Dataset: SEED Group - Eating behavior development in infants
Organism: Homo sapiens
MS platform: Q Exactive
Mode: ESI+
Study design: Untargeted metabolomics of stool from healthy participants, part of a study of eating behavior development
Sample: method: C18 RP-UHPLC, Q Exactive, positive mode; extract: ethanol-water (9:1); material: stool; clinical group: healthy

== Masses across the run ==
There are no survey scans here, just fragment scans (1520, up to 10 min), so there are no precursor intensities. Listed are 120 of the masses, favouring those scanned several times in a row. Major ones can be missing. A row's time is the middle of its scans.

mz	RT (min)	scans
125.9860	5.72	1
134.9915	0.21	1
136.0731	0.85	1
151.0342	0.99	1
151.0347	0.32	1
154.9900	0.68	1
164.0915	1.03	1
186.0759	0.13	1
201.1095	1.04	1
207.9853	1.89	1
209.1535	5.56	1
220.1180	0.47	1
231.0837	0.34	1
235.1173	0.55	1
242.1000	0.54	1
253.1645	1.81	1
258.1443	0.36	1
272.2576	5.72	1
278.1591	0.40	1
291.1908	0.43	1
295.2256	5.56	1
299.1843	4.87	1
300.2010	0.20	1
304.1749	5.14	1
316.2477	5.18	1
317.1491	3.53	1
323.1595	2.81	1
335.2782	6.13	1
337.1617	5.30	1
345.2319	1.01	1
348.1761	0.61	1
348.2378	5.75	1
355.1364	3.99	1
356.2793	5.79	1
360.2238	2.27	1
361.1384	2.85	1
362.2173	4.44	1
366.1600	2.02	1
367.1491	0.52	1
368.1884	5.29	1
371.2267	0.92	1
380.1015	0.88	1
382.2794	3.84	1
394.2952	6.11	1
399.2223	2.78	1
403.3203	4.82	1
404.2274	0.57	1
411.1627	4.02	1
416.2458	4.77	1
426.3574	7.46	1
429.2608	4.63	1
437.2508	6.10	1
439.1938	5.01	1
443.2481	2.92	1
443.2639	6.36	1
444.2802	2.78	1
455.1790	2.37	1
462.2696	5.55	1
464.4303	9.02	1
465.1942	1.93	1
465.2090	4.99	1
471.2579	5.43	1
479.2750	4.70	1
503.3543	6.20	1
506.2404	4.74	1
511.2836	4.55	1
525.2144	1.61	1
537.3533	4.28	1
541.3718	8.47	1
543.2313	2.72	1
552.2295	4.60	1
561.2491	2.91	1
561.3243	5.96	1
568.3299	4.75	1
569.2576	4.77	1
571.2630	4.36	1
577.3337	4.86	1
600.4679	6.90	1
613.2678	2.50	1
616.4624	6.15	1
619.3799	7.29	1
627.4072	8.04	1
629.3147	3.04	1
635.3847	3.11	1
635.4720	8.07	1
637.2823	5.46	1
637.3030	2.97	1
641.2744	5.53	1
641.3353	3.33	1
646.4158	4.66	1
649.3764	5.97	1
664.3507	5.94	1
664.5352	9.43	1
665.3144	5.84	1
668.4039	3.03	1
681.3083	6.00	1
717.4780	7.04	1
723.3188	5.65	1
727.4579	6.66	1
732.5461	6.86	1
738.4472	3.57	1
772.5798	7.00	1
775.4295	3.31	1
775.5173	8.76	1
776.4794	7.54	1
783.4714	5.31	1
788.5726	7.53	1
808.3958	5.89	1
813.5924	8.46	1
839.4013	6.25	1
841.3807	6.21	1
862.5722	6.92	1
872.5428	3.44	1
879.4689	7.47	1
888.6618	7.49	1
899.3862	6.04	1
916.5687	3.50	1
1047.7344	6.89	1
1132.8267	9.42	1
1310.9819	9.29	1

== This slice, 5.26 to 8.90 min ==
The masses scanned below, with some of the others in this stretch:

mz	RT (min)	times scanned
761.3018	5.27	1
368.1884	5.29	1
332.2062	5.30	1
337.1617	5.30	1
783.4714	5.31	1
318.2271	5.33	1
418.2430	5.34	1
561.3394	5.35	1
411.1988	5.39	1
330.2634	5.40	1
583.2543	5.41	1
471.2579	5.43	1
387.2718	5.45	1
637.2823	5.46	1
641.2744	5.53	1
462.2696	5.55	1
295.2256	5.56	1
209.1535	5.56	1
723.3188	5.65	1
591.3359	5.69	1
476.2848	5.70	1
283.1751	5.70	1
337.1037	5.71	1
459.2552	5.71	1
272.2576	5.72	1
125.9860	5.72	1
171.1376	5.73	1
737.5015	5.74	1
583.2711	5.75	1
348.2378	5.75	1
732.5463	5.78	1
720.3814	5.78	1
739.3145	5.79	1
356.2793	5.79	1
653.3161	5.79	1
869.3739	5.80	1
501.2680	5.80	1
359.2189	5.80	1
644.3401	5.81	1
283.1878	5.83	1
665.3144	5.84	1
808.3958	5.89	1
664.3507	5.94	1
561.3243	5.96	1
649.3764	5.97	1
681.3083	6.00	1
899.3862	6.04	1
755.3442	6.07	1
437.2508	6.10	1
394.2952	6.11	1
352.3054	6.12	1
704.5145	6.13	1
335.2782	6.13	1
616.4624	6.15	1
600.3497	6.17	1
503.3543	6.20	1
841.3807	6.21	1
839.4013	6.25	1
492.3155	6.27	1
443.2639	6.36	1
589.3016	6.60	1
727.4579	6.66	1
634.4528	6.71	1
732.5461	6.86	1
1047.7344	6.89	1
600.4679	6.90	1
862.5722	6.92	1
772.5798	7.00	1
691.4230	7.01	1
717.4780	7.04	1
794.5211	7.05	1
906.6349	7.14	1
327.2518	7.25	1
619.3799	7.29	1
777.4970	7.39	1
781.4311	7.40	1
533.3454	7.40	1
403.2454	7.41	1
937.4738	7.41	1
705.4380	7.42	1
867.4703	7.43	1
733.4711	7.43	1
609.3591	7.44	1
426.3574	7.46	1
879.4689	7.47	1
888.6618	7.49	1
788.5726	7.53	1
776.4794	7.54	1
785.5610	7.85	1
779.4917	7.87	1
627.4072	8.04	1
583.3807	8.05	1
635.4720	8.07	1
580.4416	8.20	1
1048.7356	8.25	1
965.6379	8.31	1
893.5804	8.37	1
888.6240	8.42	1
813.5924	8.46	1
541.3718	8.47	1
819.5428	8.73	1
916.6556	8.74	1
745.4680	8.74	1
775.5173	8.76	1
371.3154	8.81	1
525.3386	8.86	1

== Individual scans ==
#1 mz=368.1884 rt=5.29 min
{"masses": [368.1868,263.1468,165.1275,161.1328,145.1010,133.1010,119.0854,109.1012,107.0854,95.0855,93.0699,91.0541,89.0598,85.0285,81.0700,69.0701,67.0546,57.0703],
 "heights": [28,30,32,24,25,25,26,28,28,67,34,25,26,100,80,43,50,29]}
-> Ion formula probably C19H30NO4S+.
Annotated peaks:
  57.0703 C4H9+
  67.0546 C5H7+
  69.0701 C5H9+
  81.0700 C6H9+
  85.0285 C4H5O2+
  91.0541 C7H7+
  93.0699 C7H9+
  95.0855 C7H11+
  107.0854 C8H11+
  109.1012 C8H13+
  119.0854 C9H11+
  145.1010 C11H13+
  161.1328 C12H17+
  165.1275 C11H17O+
  263.1468 C16H23OS+
  368.1868 precursor

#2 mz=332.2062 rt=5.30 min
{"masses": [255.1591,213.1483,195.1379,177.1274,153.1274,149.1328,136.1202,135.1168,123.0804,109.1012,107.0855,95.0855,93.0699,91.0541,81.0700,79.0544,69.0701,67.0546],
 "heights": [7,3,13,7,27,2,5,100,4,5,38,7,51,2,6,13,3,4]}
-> The ion is C16H30NO6+.
Annotated peaks:
  79.0544 C6H7+
  81.0700 C6H9+
  93.0699 C7H9+
  95.0855 C7H11+
  107.0855 C8H11+
  109.1012 C8H13+
  135.1168 C10H15+
  153.1274 C10H17O+
  177.1274 C12H17O+
  195.1379 C12H19O2+
  255.1591 C14H23O4+ (C2H7NO2 lost)

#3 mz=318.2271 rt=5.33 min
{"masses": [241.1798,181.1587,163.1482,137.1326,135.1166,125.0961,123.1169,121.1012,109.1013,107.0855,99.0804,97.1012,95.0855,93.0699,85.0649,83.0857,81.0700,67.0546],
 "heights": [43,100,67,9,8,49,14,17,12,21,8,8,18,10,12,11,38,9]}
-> The ion is C16H32NO5+.
Annotated peaks:
  67.0546 C5H7+
  81.0700 C6H9+
  83.0857 C6H11+
  85.0649 C5H9O+
  93.0699 C7H9+
  95.0855 C7H11+
  97.1012 C7H13+
  99.0804 C6H11O+
  107.0855 C8H11+
  109.1013 C8H13+
  121.1012 C9H13+
  123.1169 C9H15+
  125.0961 C8H13O+
  135.1166 C10H15+
  137.1326 C10H17+
  163.1482 C12H19+
  181.1587 C12H21O+
  241.1798 C14H25O3+ (C2H7NO2 lost)

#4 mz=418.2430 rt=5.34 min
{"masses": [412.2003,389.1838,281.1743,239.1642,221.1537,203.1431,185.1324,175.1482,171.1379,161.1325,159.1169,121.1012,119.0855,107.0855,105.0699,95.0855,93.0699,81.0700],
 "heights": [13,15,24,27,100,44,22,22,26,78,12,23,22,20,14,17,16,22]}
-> Likely formula C20H32O8 ([M+NH4]+, ion C20H36NO8+).
Annotated peaks:
  81.0700 C6H9+
  93.0699 C7H9+
  95.0855 C7H11+
  105.0699 C8H9+
  107.0855 C8H11+
  119.0855 C9H11+
  121.1012 C9H13+
  159.1169 C12H15+
  161.1325 C12H17+
  171.1379 C10H19O2+
  175.1482 C13H19+
  185.1324 C14H17+
  203.1431 C14H19O+
  221.1537 C14H21O2+
  239.1642 C14H23O3+
  281.1743 C16H25O4+

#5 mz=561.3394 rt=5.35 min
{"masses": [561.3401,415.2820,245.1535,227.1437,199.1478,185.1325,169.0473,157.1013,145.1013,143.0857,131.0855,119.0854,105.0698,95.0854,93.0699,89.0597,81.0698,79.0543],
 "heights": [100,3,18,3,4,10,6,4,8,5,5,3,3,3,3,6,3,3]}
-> Likely formula C30H50O8 ([M+Na]+, ion C30H50NaO8+).
Annotated peaks:
  79.0543 C6H7+
  81.0698 C6H9+
  93.0699 C7H9+
  95.0854 C7H11+
  105.0698 C8H9+
  119.0854 C9H11+
  131.0855 C10H11+
  143.0857 C11H11+
  145.1013 C11H13+
  157.1013 C12H13+
  169.0473 C6H10NaO4+
  185.1325 C14H17+
  199.1478 C15H19+
  227.1437 C16H19O+
  245.1535 C16H21O2+
  415.2820 C24H40NaO4+
  561.3401 precursor

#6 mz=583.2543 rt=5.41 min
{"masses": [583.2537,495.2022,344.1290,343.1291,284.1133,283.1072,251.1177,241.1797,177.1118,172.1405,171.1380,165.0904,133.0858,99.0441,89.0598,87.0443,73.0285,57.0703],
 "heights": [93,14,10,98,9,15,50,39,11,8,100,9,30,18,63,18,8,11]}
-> Ion formula probably C33H35N4O6+.
Annotated peaks:
  57.0703 C4H9+
  73.0285 C3H5O2+
  87.0443 C4H7O2+
  99.0441 C5H7O2+
  165.0904 C10H13O2+
  171.1380 C10H19O2+
  241.1797 C14H25O3+
  251.1177 C16H15N2O+
  283.1072 C16H15N2O3+
  284.1133 C13H18NO6+
  343.1291 C18H19N2O5+
  344.1290 C22H18NO3+
  495.2022 C29H27N4O4+ (C4H8O2 lost)
  583.2537 precursor
Possible structures for C33H34N4O6 [M+H]+ (probability):
  COc1cccc(C2CNC3(COCCOC3)C(=O)N2CC(=O)Nc2ccc3c(c2)CC2(C3)C(=O)Cc3ncccc32)c1, p=0.13
  other, p=0.87

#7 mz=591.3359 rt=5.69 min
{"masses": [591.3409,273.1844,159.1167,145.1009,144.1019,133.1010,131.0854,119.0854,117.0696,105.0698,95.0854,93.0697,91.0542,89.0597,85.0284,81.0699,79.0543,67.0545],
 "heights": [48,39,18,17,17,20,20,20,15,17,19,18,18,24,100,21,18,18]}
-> Likely formula C27H52O12 ([M+Na]+, ion C27H52NaO12+). Class: Carboxylic acids and derivatives. This ion alone may not settle the call.
Annotated peaks:
  67.0545 C5H7+
  79.0543 C6H7+
  81.0699 C6H9+
  85.0284 C4H5O2+
  89.0597 C4H9O2+
  91.0542 C7H7+
  93.0697 C7H9+
  95.0854 C7H11+
  105.0698 C8H9+
  117.0696 C9H9+
  119.0854 C9H11+
  131.0854 C10H11+
  145.1009 C11H13+
  159.1167 C12H15+
  273.1844 C18H25O2+
  591.3409 precursor

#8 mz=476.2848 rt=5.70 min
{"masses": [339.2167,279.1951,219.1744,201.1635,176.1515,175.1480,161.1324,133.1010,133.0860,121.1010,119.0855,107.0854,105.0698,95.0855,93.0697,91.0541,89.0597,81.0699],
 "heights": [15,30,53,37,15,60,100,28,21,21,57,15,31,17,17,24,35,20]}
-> Ion formula probably C21H43NNaO9+. This ion alone may not settle the call.
Annotated peaks:
  81.0699 C6H9+
  89.0597 C4H9O2+
  91.0541 C7H7+
  93.0697 C7H9+
  95.0855 C7H11+
  105.0698 C8H9+
  107.0854 C8H11+
  119.0855 C9H11+
  121.1010 C9H13+
  161.1324 C12H17+
  175.1480 C13H19+
  201.1635 C15H21+
  219.1744 C15H23O+
  339.2167 C19H31O5+

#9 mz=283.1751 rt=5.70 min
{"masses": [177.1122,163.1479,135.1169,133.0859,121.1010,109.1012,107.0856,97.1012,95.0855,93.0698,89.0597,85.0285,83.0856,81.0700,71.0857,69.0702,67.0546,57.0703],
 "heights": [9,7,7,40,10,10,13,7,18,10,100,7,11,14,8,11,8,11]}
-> Tentatively Hexaethylene glycol, OCCOCCOCCOCCOCCOCCO (C12H26O7, [M+H]+).
Annotated peaks:
  57.0703 C4H9+
  67.0546 C5H7+
  69.0702 C5H9+
  71.0857 C5H11+
  81.0700 C6H9+
  83.0856 C6H11+
  85.0285 C4H5O2+
  89.0597 C4H9O2+
  93.0698 C7H9+
  95.0855 C7H11+
  97.1012 C7H13+
  107.0856 C8H11+
  109.1012 C8H13+
  121.1010 C9H13+
  135.1169 C10H15+
  177.1122 C8H17O4+
Possible structures for C12H26O7 [M+H]+ (probability):
  Hexaethylene glycol, OCCOCCOCCOCCOCCOCCO, p=0.58
  other, p=0.42

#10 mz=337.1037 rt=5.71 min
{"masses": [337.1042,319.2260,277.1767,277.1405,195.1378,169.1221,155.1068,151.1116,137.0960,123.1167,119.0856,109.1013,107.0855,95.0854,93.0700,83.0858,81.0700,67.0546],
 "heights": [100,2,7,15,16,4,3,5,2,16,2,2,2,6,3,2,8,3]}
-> The ion is C18H18NaO5+. This ion alone may not settle the call.

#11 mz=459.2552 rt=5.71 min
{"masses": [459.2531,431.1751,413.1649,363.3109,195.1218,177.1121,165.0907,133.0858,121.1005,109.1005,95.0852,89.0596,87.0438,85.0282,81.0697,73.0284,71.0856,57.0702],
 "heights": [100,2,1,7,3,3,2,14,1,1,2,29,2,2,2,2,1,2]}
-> Formula candidates: C21H40NaO9+ 0.10. Low-mass fragments fit 95.0852 C7H11+, 89.0596 C4H9O2+, 87.0438 C4H7O2+, 85.0282 C4H5O2+, 81.0697 C6H9+, 73.0284 C3H5O2+, 71.0856 C5H11+, 57.0702 C4H9+. Often a marker: 89.0596 (polyethylene glycol unit); isomers are possible.

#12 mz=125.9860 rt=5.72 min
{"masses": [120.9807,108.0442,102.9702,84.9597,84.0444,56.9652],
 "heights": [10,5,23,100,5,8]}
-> Likely calcium adduct ion: CaC3H4NO2+.

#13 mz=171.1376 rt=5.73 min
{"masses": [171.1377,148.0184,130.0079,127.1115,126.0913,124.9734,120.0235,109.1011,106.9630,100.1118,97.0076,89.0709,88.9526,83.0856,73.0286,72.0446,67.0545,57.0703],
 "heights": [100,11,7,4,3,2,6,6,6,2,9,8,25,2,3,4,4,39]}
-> Tentatively 2-hydroxyethyl octanoate, CCCCCCCC(=O)OCCO or a related isomer (C10H20O3, [M+H-H2O]+).

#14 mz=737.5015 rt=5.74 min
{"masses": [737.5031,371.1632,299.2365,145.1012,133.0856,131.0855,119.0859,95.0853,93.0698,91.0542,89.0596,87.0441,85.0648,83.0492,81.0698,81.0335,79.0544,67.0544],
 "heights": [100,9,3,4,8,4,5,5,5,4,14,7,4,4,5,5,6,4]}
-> Likely PPG (12), CC(O)COC(C)COC(C)COC(C)COC(C)COC(C)COC(C)COC(C)COC(C)COC(C)COC(C)COC(C)CO (C36H74O13, [M+Na]+). Class: Organooxygen compounds. This ion alone may not settle the call.
Annotated peaks:
  67.0544 C5H7+
  79.0544 C6H7+
  81.0335 C5H5O+
  81.0698 C6H9+
  83.0492 C5H7O+
  85.0648 C5H9O+
  87.0441 C4H7O2+
  89.0596 C4H9O2+ from *COC(C)CO
  91.0542 C7H7+
  93.0698 C7H9+
  95.0853 C7H11+
  119.0859 C9H11+
  131.0855 C10H11+
  145.1012 C11H13+
  299.2365 C21H31O+
  737.5031 precursor

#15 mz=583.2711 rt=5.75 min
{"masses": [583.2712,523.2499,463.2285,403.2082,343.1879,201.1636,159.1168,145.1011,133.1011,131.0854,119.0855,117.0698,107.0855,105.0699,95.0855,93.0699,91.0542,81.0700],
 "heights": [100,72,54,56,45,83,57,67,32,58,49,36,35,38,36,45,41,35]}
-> Likely formula C27H44O12 ([M+Na]+, ion C27H44NaO12+). This ion alone may not settle the call.
Annotated peaks:
  81.0700 C6H9+
  91.0542 C7H7+
  93.0699 C7H9+
  95.0855 C7H11+
  105.0699 C8H9+
  107.0855 C8H11+
  117.0698 C9H9+
  119.0855 C9H11+
  131.0854 C10H11+
  145.1011 C11H13+
  159.1168 C12H15+
  201.1636 C15H21+
  343.1879 C19H28NaO4+
  403.2082 C21H32NaO6+
  463.2285 C23H36NaO8+
  523.2499 C25H40NaO10+ (C2H4O2 lost)
  583.2712 precursor

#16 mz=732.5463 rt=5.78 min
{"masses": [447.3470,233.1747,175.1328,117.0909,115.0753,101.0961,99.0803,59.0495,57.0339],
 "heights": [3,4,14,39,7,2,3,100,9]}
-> Comes out with scan 14, and the two masses fit one molecule, C36H74O13, as [M+Na]+ there and [M+NH4]+ here. PPG (12), CC(O)COC(C)COC(C)COC(C)COC(C)COC(C)COC(C)COC(C)COC(C)COC(C)COC(C)COC(C)CO; C36H74O13, [M+NH4]+. No standard was run. Class: Organooxygen compounds.
Annotated peaks:
  57.0339 C3H5O+
  59.0495 C3H7O+
  115.0753 C6H11O2+
  117.0909 C6H13O2+
  175.1328 C9H19O3+
  233.1747 C12H25O4+
Possible structures for C36H74O13 [M+NH4]+ (probability):
  PPG (12), CC(O)COC(C)COC(C)COC(C)COC(C)COC(C)COC(C)COC(C)COC(C)COC(C)COC(C)COC(C)CO, p=0.95
  other, p=0.05

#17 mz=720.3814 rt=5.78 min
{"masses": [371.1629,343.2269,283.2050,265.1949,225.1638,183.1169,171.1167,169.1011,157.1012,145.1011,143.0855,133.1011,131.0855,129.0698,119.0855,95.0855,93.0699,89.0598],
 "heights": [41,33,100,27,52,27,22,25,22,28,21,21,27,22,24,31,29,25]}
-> Formula candidates: C34H58NO15+ 0.26. Low-mass fragments fit 171.1167 C13H15+, 169.1011 C13H13+, 157.1012 C12H13+, 145.1011 C11H13+, 143.0855 C11H11+, 131.0855 C10H11+, 129.0698 C10H9+, 119.0855 C9H11+, 95.0855 C7H11+, 93.0699 C7H9+, 89.0598 C4H9O2+. Often a marker: 89.0598 (polyethylene glycol unit); isomers are possible.

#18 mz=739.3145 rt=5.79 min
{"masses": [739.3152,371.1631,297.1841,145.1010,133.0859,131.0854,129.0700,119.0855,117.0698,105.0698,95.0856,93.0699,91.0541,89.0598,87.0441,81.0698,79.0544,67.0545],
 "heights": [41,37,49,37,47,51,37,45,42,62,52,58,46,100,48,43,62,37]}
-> Formula candidates: C36H51O16+ 0.38; C29H56O19P+ 0.27; C34H52NaO16+ 0.14. Low-mass fragments fit 145.1010 C11H13+, 131.0854 C10H11+, 129.0700 C10H9+, 119.0855 C9H11+, 117.0698 C9H9+, 105.0698 C8H9+, 95.0856 C7H11+, 93.0699 C7H9+, 91.0541 C7H7+, 89.0598 C4H9O2+, 87.0441 C4H7O2+, 81.0698 C6H9+, 79.0544 C6H7+, 67.0545 C5H7+. Often a marker: 91.0541 (benzyl or tropylium), 89.0598 (polyethylene glycol unit); isomers are possible.

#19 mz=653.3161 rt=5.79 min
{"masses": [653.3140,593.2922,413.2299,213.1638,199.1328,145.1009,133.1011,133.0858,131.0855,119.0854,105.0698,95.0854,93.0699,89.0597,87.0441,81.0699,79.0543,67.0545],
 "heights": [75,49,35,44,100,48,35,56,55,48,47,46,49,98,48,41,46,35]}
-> Formula candidates: C33H49O13+ 0.78. Top candidate: [M+H]+ of C33H48O13. If C33H49O13+: peaks explained: 213.1638 C16H21+, 199.1328 C11H19O3+, 145.1009 C11H13+, 131.0855 C10H11+, 119.0854 C9H11+, 105.0698 C8H9+, 95.0854 C7H11+, 93.0699 C7H9+, 89.0597 C4H9O2+, 87.0441 C4H7O2+, 81.0699 C6H9+, 79.0543 C6H7+, 67.0545 C5H7+.

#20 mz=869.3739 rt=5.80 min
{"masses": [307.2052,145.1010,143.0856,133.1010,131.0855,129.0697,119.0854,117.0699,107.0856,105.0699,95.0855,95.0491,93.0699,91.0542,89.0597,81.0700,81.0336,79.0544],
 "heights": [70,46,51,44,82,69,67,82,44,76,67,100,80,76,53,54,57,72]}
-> Low-mass fragments fit 145.1010 C11H13+, 143.0856 C11H11+, 131.0855 C10H11+, 129.0697 C10H9+, 119.0854 C9H11+, 117.0699 C9H9+, 107.0856 C8H11+, 105.0699 C8H9+, 95.0855 C7H11+, 95.0491 C6H7O+, 93.0699 C7H9+, 91.0542 C7H7+, 89.0597 C4H9O2+, 81.0700 C6H9+, 81.0336 C5H5O+, 79.0544 C6H7+. Often a marker: 91.0542 (benzyl or tropylium), 89.0597 (polyethylene glycol unit); isomers are possible.

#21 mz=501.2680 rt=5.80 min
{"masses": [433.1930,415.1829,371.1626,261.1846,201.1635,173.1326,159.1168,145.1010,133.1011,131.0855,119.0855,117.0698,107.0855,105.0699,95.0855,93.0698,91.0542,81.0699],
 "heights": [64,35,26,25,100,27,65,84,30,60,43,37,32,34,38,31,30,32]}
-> Likely formula C25H40O10 ([M+H]+, ion C25H41O10+).
Annotated peaks:
  81.0699 C6H9+
  91.0542 C7H7+
  93.0698 C7H9+
  95.0855 C7H11+
  105.0699 C8H9+
  107.0855 C8H11+
  117.0698 C9H9+
  119.0855 C9H11+
  131.0855 C10H11+
  145.1010 C11H13+
  159.1168 C12H15+
  173.1326 C13H17+
  201.1635 C15H21+
  261.1846 C17H25O2+

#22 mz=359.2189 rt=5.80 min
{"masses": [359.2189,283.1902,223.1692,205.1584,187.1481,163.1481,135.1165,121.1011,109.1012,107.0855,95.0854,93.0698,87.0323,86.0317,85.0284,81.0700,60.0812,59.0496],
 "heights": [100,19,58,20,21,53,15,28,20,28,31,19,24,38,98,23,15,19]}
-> Low-mass fragments fit 163.1481 C12H19+, 135.1165 C10H15+, 121.1011 C9H13+, 109.1012 C8H13+, 107.0855 C8H11+, 95.0854 C7H11+, 93.0698 C7H9+, 85.0284 C4H5O2+, 81.0700 C6H9+, 60.0812 C3H10N+, 59.0496 C3H7O+. Often a marker: 85.0284 (the acylcarnitine marker); isomers are possible.

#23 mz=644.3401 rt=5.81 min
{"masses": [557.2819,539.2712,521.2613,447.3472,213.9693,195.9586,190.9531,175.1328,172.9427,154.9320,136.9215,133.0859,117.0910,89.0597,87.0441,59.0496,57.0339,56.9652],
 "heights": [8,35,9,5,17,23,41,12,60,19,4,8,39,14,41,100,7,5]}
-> Low-mass fragments fit 117.0910 C6H13O2+, 89.0597 C4H9O2+, 87.0441 C4H7O2+, 59.0496 C3H7O+, 57.0339 C3H5O+.

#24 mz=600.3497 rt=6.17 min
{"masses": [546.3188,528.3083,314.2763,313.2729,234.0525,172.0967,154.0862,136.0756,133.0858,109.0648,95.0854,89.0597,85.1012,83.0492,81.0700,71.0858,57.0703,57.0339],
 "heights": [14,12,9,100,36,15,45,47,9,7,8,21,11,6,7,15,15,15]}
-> Formula candidates: C27H55NO11P+ 0.36; C32H51NNaO8+ 0.11. Neutral losses: 3 H2O to 546.3188. Low-mass fragments fit 172.0967 C8H14NO3+, 154.0862 C8H12NO2+, 136.0756 C8H10NO+, 109.0648 C7H9O+, 95.0854 C7H11+, 89.0597 C4H9O2+, 85.1012 C6H13+, 83.0492 C5H7O+, 81.0700 C6H9+, 71.0858 C5H11+, 57.0703 C4H9+, 57.0339 C3H5O+. Often a marker: 136.0756 (tyrosine immonium), 89.0597 (polyethylene glycol unit); isomers are possible.

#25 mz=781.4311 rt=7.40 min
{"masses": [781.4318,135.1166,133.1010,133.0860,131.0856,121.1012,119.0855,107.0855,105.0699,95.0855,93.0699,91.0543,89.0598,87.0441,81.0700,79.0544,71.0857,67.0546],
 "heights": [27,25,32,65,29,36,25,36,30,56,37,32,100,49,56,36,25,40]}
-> Low-mass fragments fit 135.1166 C10H15+, 131.0856 C10H11+, 121.1012 C9H13+, 119.0855 C9H11+, 107.0855 C8H11+, 105.0699 C8H9+, 95.0855 C7H11+, 93.0699 C7H9+, 91.0543 C7H7+, 89.0598 C4H9O2+, 87.0441 C4H7O2+, 81.0700 C6H9+, 79.0544 C6H7+, 71.0857 C5H11+, 67.0546 C5H7+. Often a marker: 91.0543 (benzyl or tropylium), 89.0598 (polyethylene glycol unit); isomers are possible.

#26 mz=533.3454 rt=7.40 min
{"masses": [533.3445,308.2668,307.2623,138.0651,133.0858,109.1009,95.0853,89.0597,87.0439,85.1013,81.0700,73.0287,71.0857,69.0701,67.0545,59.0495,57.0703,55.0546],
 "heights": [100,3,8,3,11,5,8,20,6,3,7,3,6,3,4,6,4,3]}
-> Ion formula probably C29H50NaO7+. This ion alone may not settle the call.
Annotated peaks:
  55.0546 C4H7+
  57.0703 C4H9+
  59.0495 C3H7O+
  67.0545 C5H7+
  69.0701 C5H9+
  71.0857 C5H11+
  73.0287 C3H5O2+
  81.0700 C6H9+
  85.1013 C6H13+
  87.0439 C4H7O2+
  95.0853 C7H11+
  109.1009 C8H13+
  307.2623 C20H35O2+
  533.3445 precursor

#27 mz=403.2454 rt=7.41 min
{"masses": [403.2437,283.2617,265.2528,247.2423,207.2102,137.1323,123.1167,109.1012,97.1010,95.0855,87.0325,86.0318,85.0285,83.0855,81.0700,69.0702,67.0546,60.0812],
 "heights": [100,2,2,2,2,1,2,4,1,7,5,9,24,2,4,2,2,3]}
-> Ion formula probably C22H36NaO5+.
Annotated peaks:
  67.0546 C5H7+
  69.0702 C5H9+
  81.0700 C6H9+
  83.0855 C6H11+
  85.0285 C4H5O2+
  95.0855 C7H11+
  97.1010 C7H13+
  109.1012 C8H13+
  123.1167 C9H15+
  137.1323 C10H17+
  207.2102 C15H27+
  247.2423 C18H31+
  265.2528 C18H33O+
  403.2437 precursor

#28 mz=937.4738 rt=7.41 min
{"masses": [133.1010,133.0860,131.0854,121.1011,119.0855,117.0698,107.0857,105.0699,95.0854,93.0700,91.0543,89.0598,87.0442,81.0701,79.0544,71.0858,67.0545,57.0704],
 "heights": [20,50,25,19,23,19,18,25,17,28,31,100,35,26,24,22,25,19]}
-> Low-mass fragments fit 131.0854 C10H11+, 121.1011 C9H13+, 119.0855 C9H11+, 117.0698 C9H9+, 107.0857 C8H11+, 105.0699 C8H9+, 95.0854 C7H11+, 93.0700 C7H9+, 91.0543 C7H7+, 89.0598 C4H9O2+, 87.0442 C4H7O2+, 81.0701 C6H9+, 79.0544 C6H7+, 71.0858 C5H11+, 67.0545 C5H7+, 57.0704 C4H9+. Often a marker: 91.0543 (benzyl or tropylium), 89.0598 (polyethylene glycol unit); isomers are possible.

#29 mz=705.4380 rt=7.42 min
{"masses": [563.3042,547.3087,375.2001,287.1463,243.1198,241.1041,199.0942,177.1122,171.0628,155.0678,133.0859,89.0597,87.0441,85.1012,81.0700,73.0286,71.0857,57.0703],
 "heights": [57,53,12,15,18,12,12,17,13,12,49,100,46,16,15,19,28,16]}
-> Likely formula C34H66O13 ([M+Na]+, ion C34H66NaO13+).
Annotated peaks:
  57.0703 C4H9+
  71.0857 C5H11+
  73.0286 C3H5O2+
  81.0700 C6H9+
  85.1012 C6H13+
  87.0441 C4H7O2+
  89.0597 C4H9O2+
  155.0678 C6H12NaO3+
  171.0628 C6H12NaO4+
  177.1122 C8H17O4+
  199.0942 C8H16NaO4+
  241.1041 C10H18NaO5+
  243.1198 C10H20NaO5+
  287.1463 C12H24NaO6+
  547.3087 C25H48NaO11+
  563.3042 C25H48NaO12+
Possible structures for C34H66O13 [M+Na]+ (probability):
  CCCCCCCCC1OOC(CCCCCCCC(=O)OCCOCCOCCOCCOCCOCCOCCOCCO)O1 (in silico), p=0.12
  C=CCOCCOCCOCCOCCOCCOCCOCCOCCOCCOCCOCCOC(=O)CCCCCCCC, p=0.05
  other, p=0.83

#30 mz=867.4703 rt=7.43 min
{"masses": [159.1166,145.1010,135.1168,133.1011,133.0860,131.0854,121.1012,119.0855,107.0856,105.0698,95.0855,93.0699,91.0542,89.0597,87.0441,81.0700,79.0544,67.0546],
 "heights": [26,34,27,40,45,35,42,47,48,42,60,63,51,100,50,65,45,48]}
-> Likely formula C43H72O16 ([M+Na]+, ion C43H72NaO16+). This ion alone may not settle the call.
Annotated peaks:
  67.0546 C5H7+
  79.0544 C6H7+
  81.0700 C6H9+
  87.0441 C4H7O2+
  89.0597 C4H9O2+
  91.0542 C7H7+
  93.0699 C7H9+
  95.0855 C7H11+
  105.0698 C8H9+
  107.0856 C8H11+
  119.0855 C9H11+
  121.1012 C9H13+
  131.0854 C10H11+
  135.1168 C10H15+
  145.1010 C11H13+
  159.1166 C12H15+

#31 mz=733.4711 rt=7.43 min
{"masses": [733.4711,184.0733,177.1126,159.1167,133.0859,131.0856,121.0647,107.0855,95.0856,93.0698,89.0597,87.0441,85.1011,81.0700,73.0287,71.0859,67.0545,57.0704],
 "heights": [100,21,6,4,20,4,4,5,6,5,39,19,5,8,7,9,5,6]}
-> Low-mass fragments fit 159.1167 C12H15+, 131.0856 C10H11+, 121.0647 C8H9O+, 107.0855 C8H11+, 95.0856 C7H11+, 93.0698 C7H9+, 89.0597 C4H9O2+, 87.0441 C4H7O2+, 85.1011 C6H13+, 81.0700 C6H9+, 73.0287 C3H5O2+, 71.0859 C5H11+, 67.0545 C5H7+, 57.0704 C4H9+. Often a marker: 89.0597 (polyethylene glycol unit); isomers are possible.

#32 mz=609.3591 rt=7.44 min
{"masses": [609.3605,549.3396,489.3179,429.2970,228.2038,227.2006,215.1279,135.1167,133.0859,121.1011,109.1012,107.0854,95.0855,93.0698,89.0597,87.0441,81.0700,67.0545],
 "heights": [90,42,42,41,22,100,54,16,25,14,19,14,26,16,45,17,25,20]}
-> Formula candidates: C28H53N2O12+ 0.24. Neutral losses: C2H4O2 to 549.3396, C6H12O6 to 429.2970. Low-mass fragments fit 135.1167 C10H15+, 121.1011 C9H13+, 109.1012 C8H13+, 107.0854 C8H11+, 95.0855 C7H11+, 93.0698 C7H9+, 89.0597 C4H9O2+, 87.0441 C4H7O2+, 81.0700 C6H9+, 67.0545 C5H7+. Often a marker: 89.0597 (polyethylene glycol unit); isomers are possible.

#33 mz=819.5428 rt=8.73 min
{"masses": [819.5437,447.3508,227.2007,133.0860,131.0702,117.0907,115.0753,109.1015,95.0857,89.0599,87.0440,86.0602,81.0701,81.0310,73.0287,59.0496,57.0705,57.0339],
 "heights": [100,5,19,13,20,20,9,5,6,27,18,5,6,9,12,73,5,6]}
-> Low-mass fragments fit 131.0702 C6H11O3+, 117.0907 C6H13O2+, 115.0753 C6H11O2+, 109.1015 C8H13+, 95.0857 C7H11+, 89.0599 C4H9O2+, 87.0440 C4H7O2+, 86.0602 C4H8NO+, 81.0701 C6H9+, 73.0287 C3H5O2+, 59.0496 C3H7O+, 57.0705 C4H9+, 57.0339 C3H5O+. Often a marker: 89.0599 (polyethylene glycol unit); isomers are possible.

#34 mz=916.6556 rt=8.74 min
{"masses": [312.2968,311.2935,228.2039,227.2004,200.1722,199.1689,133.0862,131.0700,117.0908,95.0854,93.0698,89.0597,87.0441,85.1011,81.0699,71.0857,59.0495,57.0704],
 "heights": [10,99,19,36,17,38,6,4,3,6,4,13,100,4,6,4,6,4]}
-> Likely formula C46H90O16 ([M+NH4]+, ion C46H94NO16+).
Annotated peaks:
  57.0704 C4H9+
  59.0495 C3H7O+
  71.0857 C5H11+
  81.0699 C6H9+
  85.1011 C6H13+
  87.0441 C4H7O2+
  89.0597 C4H9O2+
  95.0854 C7H11+
  199.1689 C12H23O2+
  227.2004 C14H27O2+
  311.2935 C20H39O2+
Possible structures for C46H90O16 [M+NH4]+ (probability):
  CCCCCCCCCCCCCCCCCC(=O)OCCOCCOCCOCCOCCOCCOCCOCCOCCOCCOCCOCCOCCOC(C)=O (in silico), p=0.14
  CCCCCCCCCCCCCCCCCC(=O)OCCOCCOCCOCCOCCOCCOCCOCCOCCOCCOCCOCCOCCC(=O)OC, p=0.07
  other, p=0.79

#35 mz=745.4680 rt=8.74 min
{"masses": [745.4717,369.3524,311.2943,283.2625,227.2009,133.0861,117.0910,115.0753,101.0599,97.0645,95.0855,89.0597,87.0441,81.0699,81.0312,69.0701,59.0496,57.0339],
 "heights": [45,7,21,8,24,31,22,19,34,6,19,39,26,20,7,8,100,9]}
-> Low-mass fragments fit 117.0910 C6H13O2+, 115.0753 C6H11O2+, 101.0599 C5H9O2+, 97.0645 C6H9O+, 95.0855 C7H11+, 89.0597 C4H9O2+, 87.0441 C4H7O2+, 81.0699 C6H9+, 69.0701 C5H9+, 59.0496 C3H7O+, 57.0339 C3H5O+. Often a marker: 89.0597 (polyethylene glycol unit); isomers are possible.

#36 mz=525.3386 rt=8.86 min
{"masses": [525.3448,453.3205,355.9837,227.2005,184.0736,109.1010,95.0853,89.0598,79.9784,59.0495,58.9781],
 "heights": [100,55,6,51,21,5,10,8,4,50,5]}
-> Formula candidates: C27H50NaO8+ 0.49. Low-mass fragments fit 109.1010 C8H13+, 95.0853 C7H11+, 89.0598 C4H9O2+, 59.0495 C3H7O+.

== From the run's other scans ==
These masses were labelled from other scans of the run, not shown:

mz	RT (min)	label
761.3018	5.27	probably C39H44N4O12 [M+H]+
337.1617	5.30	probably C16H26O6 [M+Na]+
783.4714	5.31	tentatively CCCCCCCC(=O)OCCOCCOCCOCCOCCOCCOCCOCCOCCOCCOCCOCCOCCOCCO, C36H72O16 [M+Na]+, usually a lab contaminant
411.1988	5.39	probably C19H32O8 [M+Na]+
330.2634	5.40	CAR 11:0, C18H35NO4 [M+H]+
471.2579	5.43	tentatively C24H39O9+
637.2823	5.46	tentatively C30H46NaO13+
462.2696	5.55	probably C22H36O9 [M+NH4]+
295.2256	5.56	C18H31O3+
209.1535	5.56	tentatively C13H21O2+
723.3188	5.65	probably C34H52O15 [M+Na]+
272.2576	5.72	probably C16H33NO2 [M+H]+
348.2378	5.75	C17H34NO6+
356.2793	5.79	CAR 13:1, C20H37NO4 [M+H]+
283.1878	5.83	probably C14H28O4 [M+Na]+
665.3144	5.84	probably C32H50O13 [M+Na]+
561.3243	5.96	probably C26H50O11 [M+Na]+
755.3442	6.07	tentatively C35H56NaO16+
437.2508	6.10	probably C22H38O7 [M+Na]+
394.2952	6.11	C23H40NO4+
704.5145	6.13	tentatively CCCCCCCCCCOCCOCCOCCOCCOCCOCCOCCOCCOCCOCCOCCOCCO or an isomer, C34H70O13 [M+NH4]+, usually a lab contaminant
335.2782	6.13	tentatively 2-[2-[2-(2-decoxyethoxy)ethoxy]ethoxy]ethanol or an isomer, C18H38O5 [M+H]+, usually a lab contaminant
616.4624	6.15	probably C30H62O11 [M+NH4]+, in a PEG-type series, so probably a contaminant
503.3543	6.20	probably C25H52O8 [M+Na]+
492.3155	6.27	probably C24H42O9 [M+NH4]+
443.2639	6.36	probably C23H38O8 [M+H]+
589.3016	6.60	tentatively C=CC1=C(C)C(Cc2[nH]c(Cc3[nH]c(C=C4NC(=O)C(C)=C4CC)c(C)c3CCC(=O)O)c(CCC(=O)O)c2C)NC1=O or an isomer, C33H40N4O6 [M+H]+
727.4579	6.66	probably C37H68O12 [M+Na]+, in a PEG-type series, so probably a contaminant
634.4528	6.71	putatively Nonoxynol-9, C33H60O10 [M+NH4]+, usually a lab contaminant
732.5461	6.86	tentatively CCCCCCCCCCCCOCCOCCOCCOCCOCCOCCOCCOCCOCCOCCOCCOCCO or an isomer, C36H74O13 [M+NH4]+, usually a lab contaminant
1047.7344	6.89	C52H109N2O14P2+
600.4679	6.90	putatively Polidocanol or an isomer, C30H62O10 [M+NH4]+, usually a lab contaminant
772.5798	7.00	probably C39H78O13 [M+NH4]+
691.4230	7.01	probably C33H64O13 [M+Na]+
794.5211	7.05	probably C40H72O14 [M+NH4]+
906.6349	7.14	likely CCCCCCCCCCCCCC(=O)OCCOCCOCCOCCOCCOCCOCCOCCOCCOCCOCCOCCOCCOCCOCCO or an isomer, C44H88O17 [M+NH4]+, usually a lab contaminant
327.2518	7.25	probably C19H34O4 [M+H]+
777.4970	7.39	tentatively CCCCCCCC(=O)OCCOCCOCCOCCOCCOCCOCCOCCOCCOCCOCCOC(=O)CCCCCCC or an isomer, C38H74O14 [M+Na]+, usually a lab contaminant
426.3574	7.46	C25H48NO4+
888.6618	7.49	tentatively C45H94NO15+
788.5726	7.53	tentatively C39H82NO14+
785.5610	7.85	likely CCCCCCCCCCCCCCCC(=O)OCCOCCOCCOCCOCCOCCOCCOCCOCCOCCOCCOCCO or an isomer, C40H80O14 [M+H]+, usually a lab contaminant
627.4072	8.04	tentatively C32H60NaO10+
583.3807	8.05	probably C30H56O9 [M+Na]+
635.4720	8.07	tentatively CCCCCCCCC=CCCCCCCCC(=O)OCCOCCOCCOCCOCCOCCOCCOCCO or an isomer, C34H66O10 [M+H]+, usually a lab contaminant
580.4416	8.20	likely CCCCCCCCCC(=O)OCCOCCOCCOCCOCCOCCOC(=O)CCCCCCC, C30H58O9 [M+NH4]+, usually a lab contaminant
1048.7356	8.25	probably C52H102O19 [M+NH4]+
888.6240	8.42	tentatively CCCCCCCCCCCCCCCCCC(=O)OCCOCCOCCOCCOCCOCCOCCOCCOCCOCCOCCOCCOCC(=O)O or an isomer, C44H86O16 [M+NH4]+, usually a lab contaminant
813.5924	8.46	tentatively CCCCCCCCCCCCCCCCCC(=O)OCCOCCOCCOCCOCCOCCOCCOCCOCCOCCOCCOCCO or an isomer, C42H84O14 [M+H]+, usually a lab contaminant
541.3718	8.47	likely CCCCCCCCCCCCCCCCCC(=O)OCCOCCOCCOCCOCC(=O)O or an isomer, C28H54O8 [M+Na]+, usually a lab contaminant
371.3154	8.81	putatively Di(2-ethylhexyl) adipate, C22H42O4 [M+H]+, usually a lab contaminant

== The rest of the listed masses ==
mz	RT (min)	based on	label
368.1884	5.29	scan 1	tentatively C19H30NO4S+
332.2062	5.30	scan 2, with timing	probably [M+NH4]+ of the molecule that gives 337.1617 (C16H26O6)
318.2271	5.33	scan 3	C16H32NO5+
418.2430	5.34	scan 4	probably C20H32O8 [M+NH4]+
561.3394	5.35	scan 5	probably C30H50O8 [M+Na]+
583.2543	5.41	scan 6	tentatively C33H35N4O6+
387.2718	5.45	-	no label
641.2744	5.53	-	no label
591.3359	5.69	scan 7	probably C27H52O12 [M+Na]+
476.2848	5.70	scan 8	tentatively C21H43NNaO9+
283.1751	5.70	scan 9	tentatively Hexaethylene glycol, C12H26O7 [M+H]+, usually a lab contaminant
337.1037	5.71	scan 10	probably C18H18NaO5+
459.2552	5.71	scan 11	no label
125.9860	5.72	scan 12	probably a calcium adduct ion
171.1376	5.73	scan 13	tentatively 2-hydroxyethyl octanoate or an isomer, C10H20O3 [M+H-H2O]+
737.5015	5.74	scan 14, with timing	probably [M+Na]+ of the molecule that gives 732.5463 (PPG (12)), usually a lab contaminant
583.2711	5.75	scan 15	probably C27H44O12 [M+Na]+
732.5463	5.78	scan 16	PPG (12), C36H74O13 [M+NH4]+, usually a lab contaminant
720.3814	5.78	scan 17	no label
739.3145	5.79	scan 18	no label
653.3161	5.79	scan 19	no label
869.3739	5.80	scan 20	no label
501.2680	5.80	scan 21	probably C25H40O10 [M+H]+
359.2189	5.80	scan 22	no label
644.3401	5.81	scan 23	no label
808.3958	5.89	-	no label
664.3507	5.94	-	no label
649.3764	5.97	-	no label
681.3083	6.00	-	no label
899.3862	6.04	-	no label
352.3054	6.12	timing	probably [M+NH4]+ of the molecule that gives 335.2782 (C18H38O5), usually a lab contaminant
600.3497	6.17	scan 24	no label
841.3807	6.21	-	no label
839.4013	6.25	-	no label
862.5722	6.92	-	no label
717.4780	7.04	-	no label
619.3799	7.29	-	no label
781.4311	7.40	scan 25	no label
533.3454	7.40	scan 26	tentatively C29H50NaO7+
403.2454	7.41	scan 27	tentatively C22H36NaO5+
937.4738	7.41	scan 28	no label
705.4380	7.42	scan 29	probably C34H66O13 [M+Na]+
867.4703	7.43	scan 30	probably C43H72O16 [M+Na]+
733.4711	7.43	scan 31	no label
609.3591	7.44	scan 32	no label
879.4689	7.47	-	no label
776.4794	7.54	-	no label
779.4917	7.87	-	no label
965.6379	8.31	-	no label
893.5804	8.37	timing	probably [M+Na]+ of the molecule that gives 888.6240 (C44H86O16), usually a lab contaminant
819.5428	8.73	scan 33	no label
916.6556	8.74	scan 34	probably C46H90O16 [M+NH4]+
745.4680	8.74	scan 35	no label
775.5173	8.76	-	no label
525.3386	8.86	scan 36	no label

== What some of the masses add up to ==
- At 5.30 min, 2 masses probably come from one molecule, C16H26O6: 337.1617 [M+Na]+ and 332.2062 [M+NH4]+.
- At 5.78 min, 2 masses probably come from one molecule, PPG (12) (C36H74O13), usually a lab contaminant: 732.5463 [M+NH4]+ and 737.5015 [M+Na]+.
- At 6.13 min, 2 masses probably come from one molecule, tentatively 2-[2-[2-(2-decoxyethoxy)ethoxy]ethoxy]ethanol or an isomer (C18H38O5), usually a lab contaminant: 335.2782 [M+H]+ and 352.3054 [M+NH4]+.
- At 8.42 min, 2 masses probably come from one molecule, tentatively CCCCCCCCCCCCCCCCCC(=O)OCCOCCOCCOCCOCCOCCOCCOCCOCCOCCOCCOCCOCC(=O)O or an isomer (C44H86O16), usually a lab contaminant: 888.6240 [M+NH4]+ and 893.5804 [M+Na]+.